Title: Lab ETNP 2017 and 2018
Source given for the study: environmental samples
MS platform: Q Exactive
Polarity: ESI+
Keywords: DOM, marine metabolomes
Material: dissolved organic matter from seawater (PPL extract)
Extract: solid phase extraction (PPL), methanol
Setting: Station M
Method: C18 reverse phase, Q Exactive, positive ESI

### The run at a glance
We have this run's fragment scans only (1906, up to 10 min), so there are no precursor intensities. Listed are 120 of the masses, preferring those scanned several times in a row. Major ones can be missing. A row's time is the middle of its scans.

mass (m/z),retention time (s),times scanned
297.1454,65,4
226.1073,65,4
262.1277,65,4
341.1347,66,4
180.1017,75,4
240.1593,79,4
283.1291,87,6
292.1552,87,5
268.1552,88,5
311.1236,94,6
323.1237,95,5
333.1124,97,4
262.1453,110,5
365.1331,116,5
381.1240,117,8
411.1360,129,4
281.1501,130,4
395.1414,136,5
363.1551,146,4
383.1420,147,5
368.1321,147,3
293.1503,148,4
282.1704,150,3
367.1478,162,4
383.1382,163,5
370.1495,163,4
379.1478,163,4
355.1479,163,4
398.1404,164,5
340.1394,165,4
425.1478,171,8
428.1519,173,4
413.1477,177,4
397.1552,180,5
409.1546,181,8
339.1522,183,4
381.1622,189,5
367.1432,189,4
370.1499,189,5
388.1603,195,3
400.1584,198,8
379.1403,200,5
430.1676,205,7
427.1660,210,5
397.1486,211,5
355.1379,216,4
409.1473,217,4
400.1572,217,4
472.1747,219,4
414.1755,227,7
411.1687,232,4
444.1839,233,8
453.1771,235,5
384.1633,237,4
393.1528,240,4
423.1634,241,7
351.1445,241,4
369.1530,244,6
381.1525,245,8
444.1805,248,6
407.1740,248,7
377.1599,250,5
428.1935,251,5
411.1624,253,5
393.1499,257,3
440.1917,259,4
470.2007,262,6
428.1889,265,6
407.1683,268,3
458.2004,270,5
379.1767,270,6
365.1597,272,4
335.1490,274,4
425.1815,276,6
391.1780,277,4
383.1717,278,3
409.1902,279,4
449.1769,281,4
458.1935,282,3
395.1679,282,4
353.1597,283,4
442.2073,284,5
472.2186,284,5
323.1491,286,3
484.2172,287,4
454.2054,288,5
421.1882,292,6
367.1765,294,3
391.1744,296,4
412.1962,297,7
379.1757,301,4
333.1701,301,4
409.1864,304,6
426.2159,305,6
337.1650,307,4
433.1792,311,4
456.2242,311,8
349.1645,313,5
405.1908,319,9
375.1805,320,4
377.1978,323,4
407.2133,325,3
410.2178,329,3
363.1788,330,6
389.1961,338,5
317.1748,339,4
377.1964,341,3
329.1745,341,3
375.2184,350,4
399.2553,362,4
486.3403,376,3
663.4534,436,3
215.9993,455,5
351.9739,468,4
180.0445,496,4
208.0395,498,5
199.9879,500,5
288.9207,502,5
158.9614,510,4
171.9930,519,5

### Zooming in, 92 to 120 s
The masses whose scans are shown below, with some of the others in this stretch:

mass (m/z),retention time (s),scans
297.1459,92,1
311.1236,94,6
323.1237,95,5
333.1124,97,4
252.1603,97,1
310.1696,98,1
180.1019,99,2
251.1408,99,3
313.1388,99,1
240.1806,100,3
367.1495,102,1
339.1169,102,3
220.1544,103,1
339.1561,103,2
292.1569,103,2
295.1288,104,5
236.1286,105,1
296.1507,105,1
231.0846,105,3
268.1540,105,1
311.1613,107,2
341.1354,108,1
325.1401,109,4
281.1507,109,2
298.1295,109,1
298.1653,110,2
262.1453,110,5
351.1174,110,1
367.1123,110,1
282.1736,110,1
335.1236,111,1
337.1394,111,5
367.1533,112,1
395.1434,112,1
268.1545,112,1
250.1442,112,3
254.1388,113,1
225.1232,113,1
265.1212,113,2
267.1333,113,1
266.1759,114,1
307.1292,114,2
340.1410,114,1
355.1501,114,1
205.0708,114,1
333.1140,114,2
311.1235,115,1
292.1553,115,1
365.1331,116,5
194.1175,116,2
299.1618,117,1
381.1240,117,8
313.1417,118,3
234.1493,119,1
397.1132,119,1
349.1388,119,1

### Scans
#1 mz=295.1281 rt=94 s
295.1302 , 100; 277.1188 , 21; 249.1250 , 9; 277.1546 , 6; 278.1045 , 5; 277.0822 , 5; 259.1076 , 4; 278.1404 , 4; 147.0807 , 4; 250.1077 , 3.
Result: Tentative composition C14H19N2O5+.
Annotated peaks:
  147.0807: C10H11O+
  250.1077: C13H16NO4+ (CH3NO lost)
  259.1076: C14H15N2O3+ (2 H2O lost)
  277.1188: C14H17N2O4+ (H2O lost)
  295.1302: C14H19N2O5+ (precursor)

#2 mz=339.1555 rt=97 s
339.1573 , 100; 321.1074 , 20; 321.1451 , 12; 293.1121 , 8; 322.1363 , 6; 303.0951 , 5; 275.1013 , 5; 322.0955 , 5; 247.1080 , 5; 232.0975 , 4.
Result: Losses from the precursor: H2O to 321.1451.

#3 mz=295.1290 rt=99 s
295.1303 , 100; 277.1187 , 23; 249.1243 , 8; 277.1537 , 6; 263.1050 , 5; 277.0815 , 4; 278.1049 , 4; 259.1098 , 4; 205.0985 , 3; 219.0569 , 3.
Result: Composition C14H19N2O5+; not identified further.
Annotated peaks:
  249.1243: C13H17N2O3+ (CH2O2 lost)
  277.1187: C14H17N2O4+ (H2O lost)
  295.1303: C14H19N2O5+ (precursor)

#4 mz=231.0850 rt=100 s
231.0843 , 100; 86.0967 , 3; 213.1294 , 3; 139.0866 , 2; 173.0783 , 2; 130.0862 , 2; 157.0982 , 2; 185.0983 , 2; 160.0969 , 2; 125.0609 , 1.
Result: Fragments with one fitting formula: 139.0866 C7H11N2O+.

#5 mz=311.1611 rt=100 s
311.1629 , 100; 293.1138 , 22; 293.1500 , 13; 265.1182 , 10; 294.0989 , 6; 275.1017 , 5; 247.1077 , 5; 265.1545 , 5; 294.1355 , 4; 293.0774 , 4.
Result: Losses from the precursor: NH3 to 294.1355, H2O to 293.1500, C2H6O to 265.1182.

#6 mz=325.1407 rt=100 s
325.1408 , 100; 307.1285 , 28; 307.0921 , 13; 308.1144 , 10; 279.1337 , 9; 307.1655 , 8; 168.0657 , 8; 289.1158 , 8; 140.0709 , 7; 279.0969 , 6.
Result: C15H21N2O6+; most likely C15H20N2O6 as [M+H]+. No structure assigned.
Annotated peaks:
  140.0709: C7H10NO2+
  168.0657: C8H10NO3+
  279.0969: C13H15N2O5+ (C2H6O lost)
  279.1337: C14H19N2O4+ (CH2O2 lost)
  307.1285: C15H19N2O5+ (H2O lost)
  308.1144: C15H18NO6+ (NH3 lost)
  325.1408: C15H21N2O6+ (precursor)

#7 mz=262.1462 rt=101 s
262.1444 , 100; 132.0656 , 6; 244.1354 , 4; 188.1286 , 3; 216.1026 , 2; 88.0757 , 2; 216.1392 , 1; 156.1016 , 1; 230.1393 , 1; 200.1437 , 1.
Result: Tentative composition C15H20NO3+.
Annotated peaks:
  88.0757: C4H10NO+
  132.0656: C5H10NO3+
  156.1016: C8H14NO2+
  200.1437: C14H18N+ (CH2O3 lost)
  216.1026: C13H14NO2+ (C2H6O lost)
  216.1392: C14H18NO+ (CH2O2 lost)
  262.1444: C15H20NO3+ (precursor)

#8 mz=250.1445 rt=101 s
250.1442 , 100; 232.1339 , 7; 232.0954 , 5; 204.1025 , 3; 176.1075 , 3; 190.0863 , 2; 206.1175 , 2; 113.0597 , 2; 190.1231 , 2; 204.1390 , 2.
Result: Composition C14H20NO3+; not identified further.
Annotated peaks:
  113.0597: C6H9O2+
  176.1075: C11H14NO+ (C3H6O2 lost)
  190.0863: C11H12NO2+ (C3H8O lost)
  190.1231: C12H16NO+ (C2H4O2 lost)
  204.1025: C12H14NO2+ (C2H6O lost)
  204.1390: C13H18NO+ (CH2O2 lost)
  206.1175: C12H16NO2+ (C2H4O lost)
  232.1339: C14H18NO2+ (H2O lost)
  250.1442: C14H20NO3+ (precursor)

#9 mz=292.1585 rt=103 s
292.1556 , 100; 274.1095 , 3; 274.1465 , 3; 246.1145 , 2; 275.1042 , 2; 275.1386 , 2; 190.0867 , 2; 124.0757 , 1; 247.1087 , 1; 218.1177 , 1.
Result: Unknown.

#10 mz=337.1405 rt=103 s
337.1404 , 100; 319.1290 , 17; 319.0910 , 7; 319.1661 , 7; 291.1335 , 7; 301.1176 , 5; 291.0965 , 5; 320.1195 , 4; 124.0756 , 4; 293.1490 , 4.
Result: Tentative composition C16H21N2O6+.
Annotated peaks:
  124.0756: C7H10NO+
  291.0965: C14H15N2O5+ (C2H6O lost)
  291.1335: C15H19N2O4+ (CH2O2 lost)
  293.1490: C15H21N2O4+ (CO2 lost)
  301.1176: C16H17N2O4+ (2 H2O lost)
  319.1290: C16H19N2O5+ (H2O lost)
  337.1404: C16H21N2O6+ (precursor)

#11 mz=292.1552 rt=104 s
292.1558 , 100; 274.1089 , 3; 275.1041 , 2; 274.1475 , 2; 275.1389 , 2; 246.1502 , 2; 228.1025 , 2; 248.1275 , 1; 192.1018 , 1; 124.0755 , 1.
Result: Composition C16H22NO4+; not identified further. A better scan would help confirm this.
Annotated peaks:
  124.0755: C7H10NO+
  192.1018: C11H14NO2+
  228.1025: C14H14NO2+
  246.1502: C15H20NO2+ (CH2O2 lost)
  248.1275: C14H18NO3+ (C2H4O lost)
  292.1558: C16H22NO4+ (precursor)

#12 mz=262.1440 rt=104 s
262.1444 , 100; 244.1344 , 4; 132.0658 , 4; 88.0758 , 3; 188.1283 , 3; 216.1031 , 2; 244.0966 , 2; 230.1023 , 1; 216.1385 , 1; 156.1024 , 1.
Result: Tentative composition C15H20NO3+.
Annotated peaks:
  88.0758: C4H10NO+
  132.0658: C5H10NO3+
  156.1024: C8H14NO2+
  216.1031: C13H14NO2+ (C2H6O lost)
  216.1385: C14H18NO+ (CH2O2 lost)
  244.1344: C15H18NO2+ (H2O lost)
  262.1444: C15H20NO3+ (precursor)

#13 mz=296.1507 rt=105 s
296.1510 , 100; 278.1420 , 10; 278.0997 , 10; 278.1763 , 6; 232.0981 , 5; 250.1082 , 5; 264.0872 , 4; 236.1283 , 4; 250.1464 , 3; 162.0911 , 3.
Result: Tentative composition C15H22NO5+. A better scan would help confirm this.
Annotated peaks:
  162.0911: C10H12NO+
  232.0981: C13H14NO3+
  236.1283: C13H18NO3+ (C2H4O2 lost)
  250.1082: C13H16NO4+ (C2H6O lost)
  296.1510: C15H22NO5+ (precursor)

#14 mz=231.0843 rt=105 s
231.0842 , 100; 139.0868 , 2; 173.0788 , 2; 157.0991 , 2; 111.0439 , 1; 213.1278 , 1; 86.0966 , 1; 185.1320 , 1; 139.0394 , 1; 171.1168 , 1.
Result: Fragments with one fitting formula: 171.1168 C13H15+, 139.0868 C7H11N2O+.

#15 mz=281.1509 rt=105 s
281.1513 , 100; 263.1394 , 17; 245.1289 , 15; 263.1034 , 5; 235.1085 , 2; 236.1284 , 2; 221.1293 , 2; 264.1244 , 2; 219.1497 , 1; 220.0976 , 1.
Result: Composition C14H21N2O4+; not identified further.
Annotated peaks:
  219.1497: C13H19N2O+ (CH2O3 lost)
  220.0976: C12H14NO3+ (C2H7NO lost)
  221.1293: C12H17N2O2+ (C2H4O2 lost)
  235.1085: C12H15N2O3+ (C2H6O lost)
  236.1284: C13H18NO3+ (CH3NO lost)
  245.1289: C14H17N2O2+ (2 H2O lost)
  263.1394: C14H19N2O3+ (H2O lost)
  264.1244: C14H18NO4+ (NH3 lost)
  281.1513: C14H21N2O4+ (precursor)
Structure candidates for C14H20N2O4 [M+H]+, most likely first:
  NCCCC(NC(Cc1ccccc1)C(=O)O)C(=O)O, p=15%
  2,5-bis(propylamino)terephthalic acid, CCCNc1cc(C(=O)O)c(NCCC)cc1C(=O)O, p=9%
  not listed, p=76%

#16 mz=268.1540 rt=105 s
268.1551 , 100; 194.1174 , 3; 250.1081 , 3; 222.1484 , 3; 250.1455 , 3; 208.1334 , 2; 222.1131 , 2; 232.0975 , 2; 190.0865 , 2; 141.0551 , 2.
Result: C14H22NO4+; most likely C14H21NO4 as [M+H]+. No structure assigned.
Annotated peaks:
  141.0551: C7H9O3+
  190.0865: C11H12NO2+
  194.1174: C11H16NO2+ (C3H6O2 lost)
  208.1334: C12H18NO2+ (C2H4O2 lost)
  222.1131: C12H16NO3+ (C2H6O lost)
  222.1484: C13H20NO2+ (CH2O2 lost)
  268.1551: C14H22NO4+ (precursor)
Structure candidates for C14H21NO4 [M+H]+, most likely first:
  3,5-diethoxycarbonyl-1,4-dihydrocollidine, CCOC(=O)C1=C(C)NC(C)=C(C(=O)OCC)C1C, p=31%
  Aspersitin, CCC(C)C(=O)C1=C(N)C(C)(O)C(=O)C(C)=C1OC, p=4%
  not listed, p=65%

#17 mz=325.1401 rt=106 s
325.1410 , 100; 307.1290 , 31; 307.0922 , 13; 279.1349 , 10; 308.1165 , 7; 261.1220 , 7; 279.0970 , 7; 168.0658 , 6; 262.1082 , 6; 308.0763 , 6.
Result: C15H21N2O6+; most likely C15H20N2O6 as [M+H]+. No structure assigned. A better scan would help confirm this.
Annotated peaks:
  168.0658: C8H10NO3+
  262.1082: C14H16NO4+ (CH5NO2 lost)
  279.0970: C13H15N2O5+ (C2H6O lost)
  279.1349: C14H19N2O4+ (CH2O2 lost)
  307.1290: C15H19N2O5+ (H2O lost)
  325.1410: C15H21N2O6+ (precursor)

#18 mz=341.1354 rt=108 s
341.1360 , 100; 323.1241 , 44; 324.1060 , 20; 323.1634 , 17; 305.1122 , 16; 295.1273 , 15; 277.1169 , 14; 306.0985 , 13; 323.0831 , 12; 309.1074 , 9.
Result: Tentative composition C15H21N2O7+. A better scan would help confirm this.
Annotated peaks:
  305.1122: C15H17N2O5+ (2 H2O lost)
  306.0985: C15H16NO6+ (H2O + NH3 lost)
  309.1074: C14H17N2O6+ (CH4O lost)
  323.1241: C15H19N2O6+ (H2O lost)
  341.1360: C15H21N2O7+ (precursor)

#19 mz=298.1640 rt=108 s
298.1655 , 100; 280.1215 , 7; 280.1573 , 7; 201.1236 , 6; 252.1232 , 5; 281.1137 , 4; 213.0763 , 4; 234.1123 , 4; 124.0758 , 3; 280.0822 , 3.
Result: Tentative composition C15H24NO5+. A better scan would help confirm this.
Annotated peaks:
  124.0758: C7H10NO+
  213.0763: C10H13O5+ (C5H11N lost)
  234.1123: C13H16NO3+
  252.1232: C13H18NO4+ (C2H6O lost)
  298.1655: C15H24NO5+ (precursor)

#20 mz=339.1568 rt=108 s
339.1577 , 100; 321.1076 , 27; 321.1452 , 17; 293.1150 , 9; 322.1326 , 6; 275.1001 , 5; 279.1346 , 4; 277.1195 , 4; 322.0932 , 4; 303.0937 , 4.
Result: Losses from the precursor: H2O to 321.1452, C2H6O to 293.1150, C2H4O2 to 279.1346.

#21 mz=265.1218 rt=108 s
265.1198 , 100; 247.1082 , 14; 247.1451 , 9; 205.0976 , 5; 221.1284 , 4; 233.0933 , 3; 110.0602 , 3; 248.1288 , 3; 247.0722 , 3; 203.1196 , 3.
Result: No annotation.

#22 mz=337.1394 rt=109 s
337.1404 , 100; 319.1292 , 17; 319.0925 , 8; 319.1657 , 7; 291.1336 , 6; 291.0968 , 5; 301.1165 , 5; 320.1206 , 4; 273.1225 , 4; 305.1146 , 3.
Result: Composition C16H21N2O6+; not identified further.
Annotated peaks:
  273.1225: C15H17N2O3+ (CH2O2 + H2O lost)
  291.0968: C14H15N2O5+ (C2H6O lost)
  291.1336: C15H19N2O4+ (CH2O2 lost)
  305.1146: C15H17N2O5+ (CH4O lost)
  319.1292: C16H19N2O5+ (H2O lost)
  337.1404: C16H21N2O6+ (precursor)

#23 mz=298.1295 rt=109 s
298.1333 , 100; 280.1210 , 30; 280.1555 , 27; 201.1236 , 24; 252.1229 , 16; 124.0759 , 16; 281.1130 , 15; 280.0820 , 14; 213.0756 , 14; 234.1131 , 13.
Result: Losses from the precursor: CH2O2 + H2O to 234.1131. Fragments with one fitting formula: 124.0759 C7H10NO+.

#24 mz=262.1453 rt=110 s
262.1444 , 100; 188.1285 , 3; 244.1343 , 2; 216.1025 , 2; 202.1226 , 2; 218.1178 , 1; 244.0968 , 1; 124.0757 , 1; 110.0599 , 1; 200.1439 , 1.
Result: Composition C15H20NO3+; not identified further. A better scan would help confirm this.
Annotated peaks:
  110.0599: C6H8NO+
  124.0757: C7H10NO+
  200.1439: C14H18N+ (CH2O3 lost)
  202.1226: C13H16NO+ (C2H4O2 lost)
  216.1025: C13H14NO2+ (C2H6O lost)
  218.1178: C13H16NO2+ (C2H4O lost)
  244.1343: C15H18NO2+ (H2O lost)
  262.1444: C15H20NO3+ (precursor)

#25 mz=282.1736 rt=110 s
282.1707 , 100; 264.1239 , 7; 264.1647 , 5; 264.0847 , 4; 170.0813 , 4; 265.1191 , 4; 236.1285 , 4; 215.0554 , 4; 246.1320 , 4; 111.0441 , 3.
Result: Unassigned.

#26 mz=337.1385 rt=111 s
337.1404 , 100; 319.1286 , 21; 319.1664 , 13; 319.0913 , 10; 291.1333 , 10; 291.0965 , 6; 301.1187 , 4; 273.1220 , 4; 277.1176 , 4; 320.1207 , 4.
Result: Composition C16H21N2O6+; not identified further. A better scan would help confirm this.
Annotated peaks:
  273.1220: C12H19NO6+•
  277.1176: C14H17N2O4+ (C2H4O2 lost)
  291.0965: C14H15N2O5+ (C2H6O lost)
  291.1333: C15H19N2O4+ (CH2O2 lost)
  301.1187: C16H17N2O4+ (2 H2O lost)
  319.1286: C16H19N2O5+ (H2O lost)
  337.1404: C16H21N2O6+ (precursor)

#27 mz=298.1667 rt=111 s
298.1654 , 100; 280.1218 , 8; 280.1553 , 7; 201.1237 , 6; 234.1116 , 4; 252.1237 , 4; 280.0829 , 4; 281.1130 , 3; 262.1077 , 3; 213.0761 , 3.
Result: Tentative composition C15H24NO5+. A better scan would help confirm this.
Annotated peaks:
  213.0761: C10H13O5+ (C5H11N lost)
  234.1116: C13H16NO3+
  252.1237: C13H18NO4+ (C2H6O lost)
  280.1553: C15H22NO4+ (H2O lost)
  298.1654: C15H24NO5+ (precursor)

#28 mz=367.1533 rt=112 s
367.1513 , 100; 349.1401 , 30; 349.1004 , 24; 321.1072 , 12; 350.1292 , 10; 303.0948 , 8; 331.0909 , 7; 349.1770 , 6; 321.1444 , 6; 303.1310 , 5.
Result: No confident match or formula.

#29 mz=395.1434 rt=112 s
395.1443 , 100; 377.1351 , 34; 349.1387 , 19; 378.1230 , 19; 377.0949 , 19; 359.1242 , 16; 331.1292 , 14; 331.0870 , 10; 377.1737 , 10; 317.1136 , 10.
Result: Tentative composition C18H23N2O8+. A better scan would help confirm this.
Annotated peaks:
  317.1136: C16H17N2O5+ (C2H6O3 lost)
  331.1292: C17H19N2O5+ (CH2O2 + H2O lost)
  349.1387: C17H21N2O6+ (CH2O2 lost)
  359.1242: C18H19N2O6+ (2 H2O lost)
  377.1351: C18H21N2O7+ (H2O lost)
  395.1443: C18H23N2O8+ (precursor)

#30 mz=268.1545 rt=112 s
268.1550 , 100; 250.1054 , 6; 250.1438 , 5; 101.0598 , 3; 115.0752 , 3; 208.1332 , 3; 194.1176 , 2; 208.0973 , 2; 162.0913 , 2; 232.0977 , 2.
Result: C14H22NO4+; most likely C14H21NO4 as [M+H]+. No structure assigned. A better scan would help confirm this.
Annotated peaks:
  101.0598: C5H9O2+
  115.0752: C6H11O2+
  162.0913: C10H12NO+
  194.1176: C11H16NO2+ (C3H6O2 lost)
  208.0973: C11H14NO3+ (C3H8O lost)
  208.1332: C12H18NO2+ (C2H4O2 lost)
  250.1438: C14H20NO3+ (H2O lost)
  268.1550: C14H22NO4+ (precursor)
Structure candidates for C14H21NO4 [M+H]+, most likely first:
  3,5-diethoxycarbonyl-1,4-dihydrocollidine, CCOC(=O)C1=C(C)NC(C)=C(C(=O)OCC)C1C, p=25%
  Aspersitin, CCC(C)C(=O)C1=C(N)C(C)(O)C(=O)C(C)=C1OC, p=3%
  not listed, p=72%

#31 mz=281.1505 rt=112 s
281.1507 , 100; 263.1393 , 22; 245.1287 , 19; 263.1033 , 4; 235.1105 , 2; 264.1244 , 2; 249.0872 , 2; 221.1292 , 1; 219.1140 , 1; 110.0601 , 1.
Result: Composition C14H21N2O4+; not identified further.
Annotated peaks:
  110.0601: C6H8NO+
  219.1140: C12H15N2O2+ (C2H6O2 lost)
  221.1292: C12H17N2O2+ (C2H4O2 lost)
  245.1287: C14H17N2O2+ (2 H2O lost)
  263.1393: C14H19N2O3+ (H2O lost)
  264.1244: C14H18NO4+ (NH3 lost)
  281.1507: C14H21N2O4+ (precursor)
Structure candidates for C14H20N2O4 [M+H]+, most likely first:
  NCCCC(NC(Cc1ccccc1)C(=O)O)C(=O)O, p=16%
  2,5-bis(propylamino)terephthalic acid, CCCNc1cc(C(=O)O)c(NCCC)cc1C(=O)O, p=9%
  not listed, p=75%

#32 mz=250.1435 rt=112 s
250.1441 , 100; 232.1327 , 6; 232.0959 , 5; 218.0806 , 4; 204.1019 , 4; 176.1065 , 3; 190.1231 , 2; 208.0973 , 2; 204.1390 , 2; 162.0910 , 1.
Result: Elutes with scan 30, and the two masses fit one molecule, C14H21NO4, as [M+H]+ there and [M+H-H2O]+ here. So this ion is probably C14H20NO3+.
Annotated peaks:
  162.0910: C10H12NO+ (C4H8O2 lost)
  176.1065: C11H14NO+ (C3H6O2 lost)
  190.1231: C12H16NO+ (C2H4O2 lost)
  204.1019: C12H14NO2+ (C2H6O lost)
  204.1390: C13H18NO+ (CH2O2 lost)
  208.0973: C11H14NO3+ (C3H6 lost)
  232.1327: C14H18NO2+ (H2O lost)
  250.1441: C14H20NO3+ (precursor)

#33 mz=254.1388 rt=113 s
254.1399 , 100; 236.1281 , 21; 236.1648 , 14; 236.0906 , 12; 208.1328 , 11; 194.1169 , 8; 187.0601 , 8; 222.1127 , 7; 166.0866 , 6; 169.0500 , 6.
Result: Composition C13H20NO4+; not identified further.
Annotated peaks:
  166.0866: C9H12NO2+ (C4H8O2 lost)
  169.0500: C8H9O4+ (C5H11N lost)
  194.1169: C11H16NO2+ (C2H4O2 lost)
  208.1328: C12H18NO2+ (CH2O2 lost)
  222.1127: C12H16NO3+ (CH4O lost)
  236.1281: C13H18NO3+ (H2O lost)
  254.1399: C13H20NO4+ (precursor)

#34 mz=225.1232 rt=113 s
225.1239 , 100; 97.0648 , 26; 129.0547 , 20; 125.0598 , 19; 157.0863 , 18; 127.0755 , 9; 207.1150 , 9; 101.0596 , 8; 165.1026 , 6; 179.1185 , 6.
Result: Composition C11H17N2O3+; not identified further.
Annotated peaks:
  97.0648: C6H9O+
  101.0596: C5H9O2+
  125.0598: C7H9O2+
  127.0755: C7H11O2+ (C4H6N2O lost)
  129.0547: C6H9O3+ (C5H8N2 lost)
  157.0863: C8H13O3+ (C3H4N2 lost)
  165.1026: C9H13N2O+ (C2H4O2 lost)
  179.1185: C10H15N2O+ (CH2O2 lost)
  225.1239: C11H17N2O3+ (precursor)

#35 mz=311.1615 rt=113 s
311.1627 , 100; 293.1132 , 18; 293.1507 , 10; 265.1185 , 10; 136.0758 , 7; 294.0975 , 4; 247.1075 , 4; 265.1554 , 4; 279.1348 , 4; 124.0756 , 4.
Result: Losses from the precursor: H2O to 293.1507, CH4O to 279.1348, CH2O2 to 265.1554. Fragments with one fitting formula: 136.0758 C8H10NO+, 124.0756 C7H10NO+. Commonly read as 136.0758 (tyrosine immonium), though other structures fit.

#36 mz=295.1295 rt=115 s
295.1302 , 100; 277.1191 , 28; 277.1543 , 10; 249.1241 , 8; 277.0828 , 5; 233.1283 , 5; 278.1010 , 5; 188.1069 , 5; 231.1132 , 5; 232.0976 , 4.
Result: Composition C14H19N2O5+; not identified further.
Annotated peaks:
  188.1069: C12H14NO+
  231.1132: C13H15N2O2+ (CH2O2 + H2O lost)
  232.0976: C13H14NO3+ (CH5NO2 lost)
  233.1283: C13H17N2O2+ (CH2O3 lost)
  249.1241: C13H17N2O3+ (CH2O2 lost)
  277.1191: C14H17N2O4+ (H2O lost)
  295.1302: C14H19N2O5+ (precursor)

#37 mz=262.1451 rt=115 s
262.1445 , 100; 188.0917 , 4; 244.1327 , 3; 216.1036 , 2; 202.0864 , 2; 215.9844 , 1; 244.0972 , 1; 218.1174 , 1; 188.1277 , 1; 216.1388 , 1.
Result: Composition C15H20NO3+; not identified further. A better scan would help confirm this.
Annotated peaks:
  202.0864: C12H12NO2+ (C3H8O lost)
  216.1388: C14H18NO+ (CH2O2 lost)
  218.1174: C13H16NO2+ (C2H4O lost)
  244.1327: C15H18NO2+ (H2O lost)
  262.1445: C15H20NO3+ (precursor)

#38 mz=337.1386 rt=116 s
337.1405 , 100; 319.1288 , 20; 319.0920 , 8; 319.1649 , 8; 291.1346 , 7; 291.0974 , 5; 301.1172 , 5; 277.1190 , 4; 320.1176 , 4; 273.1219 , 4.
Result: Tentative composition C16H21N2O6+.
Annotated peaks:
  273.1219: C12H19NO6+•
  277.1190: C14H17N2O4+ (C2H4O2 lost)
  291.0974: C14H15N2O5+ (C2H6O lost)
  291.1346: C15H19N2O4+ (CH2O2 lost)
  301.1172: C16H17N2O4+ (2 H2O lost)
  319.1288: C16H19N2O5+ (H2O lost)
  337.1405: C16H21N2O6+ (precursor)

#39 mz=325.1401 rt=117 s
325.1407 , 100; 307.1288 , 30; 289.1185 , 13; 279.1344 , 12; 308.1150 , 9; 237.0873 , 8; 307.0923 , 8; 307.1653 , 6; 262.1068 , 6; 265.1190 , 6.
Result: Composition C15H21N2O6+; not identified further.
Annotated peaks:
  237.0873: C11H13N2O4+ (C4H8O2 lost)
  262.1068: C14H16NO4+ (CH5NO2 lost)
  265.1190: C13H17N2O4+ (C2H4O2 lost)
  279.1344: C14H19N2O4+ (CH2O2 lost)
  289.1185: C15H17N2O4+ (2 H2O lost)
  307.1288: C15H19N2O5+ (H2O lost)
  325.1407: C15H21N2O6+ (precursor)

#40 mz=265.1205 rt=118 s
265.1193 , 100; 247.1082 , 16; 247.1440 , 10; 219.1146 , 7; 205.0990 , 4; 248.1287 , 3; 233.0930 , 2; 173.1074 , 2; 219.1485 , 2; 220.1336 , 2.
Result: Losses from the precursor: CH2O2 to 219.1146, C2H4O2 to 205.0990. Fragments with one fitting formula: 173.1074 C11H13N2+.

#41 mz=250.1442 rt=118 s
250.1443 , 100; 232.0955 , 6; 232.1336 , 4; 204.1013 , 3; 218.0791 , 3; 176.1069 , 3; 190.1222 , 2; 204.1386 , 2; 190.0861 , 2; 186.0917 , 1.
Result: Comes out with scan 30, and together they fit one molecule, C14H21NO4, as [M+H]+ there and [M+H-H2O]+ here. So this ion is probably C14H20NO3+.
Annotated peaks:
  176.1069: C11H14NO+ (C3H6O2 lost)
  186.0917: C12H12NO+
  190.0861: C11H12NO2+ (C3H8O lost)
  190.1222: C12H16NO+ (C2H4O2 lost)
  204.1013: C12H14NO2+ (C2H6O lost)
  204.1386: C13H18NO+ (CH2O2 lost)
  232.1336: C14H18NO2+ (H2O lost)
  250.1443: C14H20NO3+ (precursor)

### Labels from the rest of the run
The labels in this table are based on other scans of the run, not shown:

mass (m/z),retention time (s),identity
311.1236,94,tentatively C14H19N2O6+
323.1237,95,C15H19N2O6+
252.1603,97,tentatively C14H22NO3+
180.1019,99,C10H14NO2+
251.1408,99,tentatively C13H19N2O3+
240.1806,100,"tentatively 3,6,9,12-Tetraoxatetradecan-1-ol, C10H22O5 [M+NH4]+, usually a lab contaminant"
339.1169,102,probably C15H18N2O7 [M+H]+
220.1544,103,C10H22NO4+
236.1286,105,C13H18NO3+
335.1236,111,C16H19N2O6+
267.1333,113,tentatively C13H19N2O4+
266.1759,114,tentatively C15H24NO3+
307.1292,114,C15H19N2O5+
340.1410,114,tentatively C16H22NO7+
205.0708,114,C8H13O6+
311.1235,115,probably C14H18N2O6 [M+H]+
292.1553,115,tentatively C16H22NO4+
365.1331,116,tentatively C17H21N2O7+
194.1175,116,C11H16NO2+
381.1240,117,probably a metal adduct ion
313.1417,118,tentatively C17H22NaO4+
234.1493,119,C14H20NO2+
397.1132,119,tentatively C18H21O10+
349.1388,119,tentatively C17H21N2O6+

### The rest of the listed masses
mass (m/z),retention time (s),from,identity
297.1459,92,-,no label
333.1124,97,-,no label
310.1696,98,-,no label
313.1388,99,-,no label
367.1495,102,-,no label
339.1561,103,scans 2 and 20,no label
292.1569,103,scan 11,probably C16H22NO4+
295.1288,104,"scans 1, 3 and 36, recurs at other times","tentatively C14H19N2O5+ (perhaps background, or a peak's tail)"
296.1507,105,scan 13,tentatively C15H22NO5+
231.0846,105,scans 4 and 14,no label
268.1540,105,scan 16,probably C14H21NO4 [M+H]+
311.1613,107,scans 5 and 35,no label
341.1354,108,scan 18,tentatively C15H21N2O7+
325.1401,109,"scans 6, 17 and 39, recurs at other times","probably C15H20N2O6 [M+H]+ (perhaps background, or a peak's tail)"
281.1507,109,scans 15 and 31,C14H21N2O4+
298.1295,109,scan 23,no label
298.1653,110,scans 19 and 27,tentatively C15H24NO5+
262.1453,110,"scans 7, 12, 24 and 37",tentatively C15H20NO3+
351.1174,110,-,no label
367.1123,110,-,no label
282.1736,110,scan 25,no label
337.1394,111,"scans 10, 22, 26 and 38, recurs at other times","tentatively C16H21N2O6+ (perhaps background, or a peak's tail)"
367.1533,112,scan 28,no label
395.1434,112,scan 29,tentatively C18H23N2O8+
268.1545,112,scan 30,probably C14H21NO4 [M+H]+
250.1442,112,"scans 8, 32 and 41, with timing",probably [M+H-H2O]+ of the molecule that gives 268.1545 (C14H21NO4)
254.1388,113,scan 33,C13H20NO4+
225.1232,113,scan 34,C11H17N2O3+
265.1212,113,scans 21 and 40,no label
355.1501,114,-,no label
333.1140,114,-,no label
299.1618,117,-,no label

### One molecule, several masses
- At 112 s, 2 masses probably come from one molecule, C14H21NO4: 268.1545 [M+H]+ and 250.1442 [M+H-H2O]+.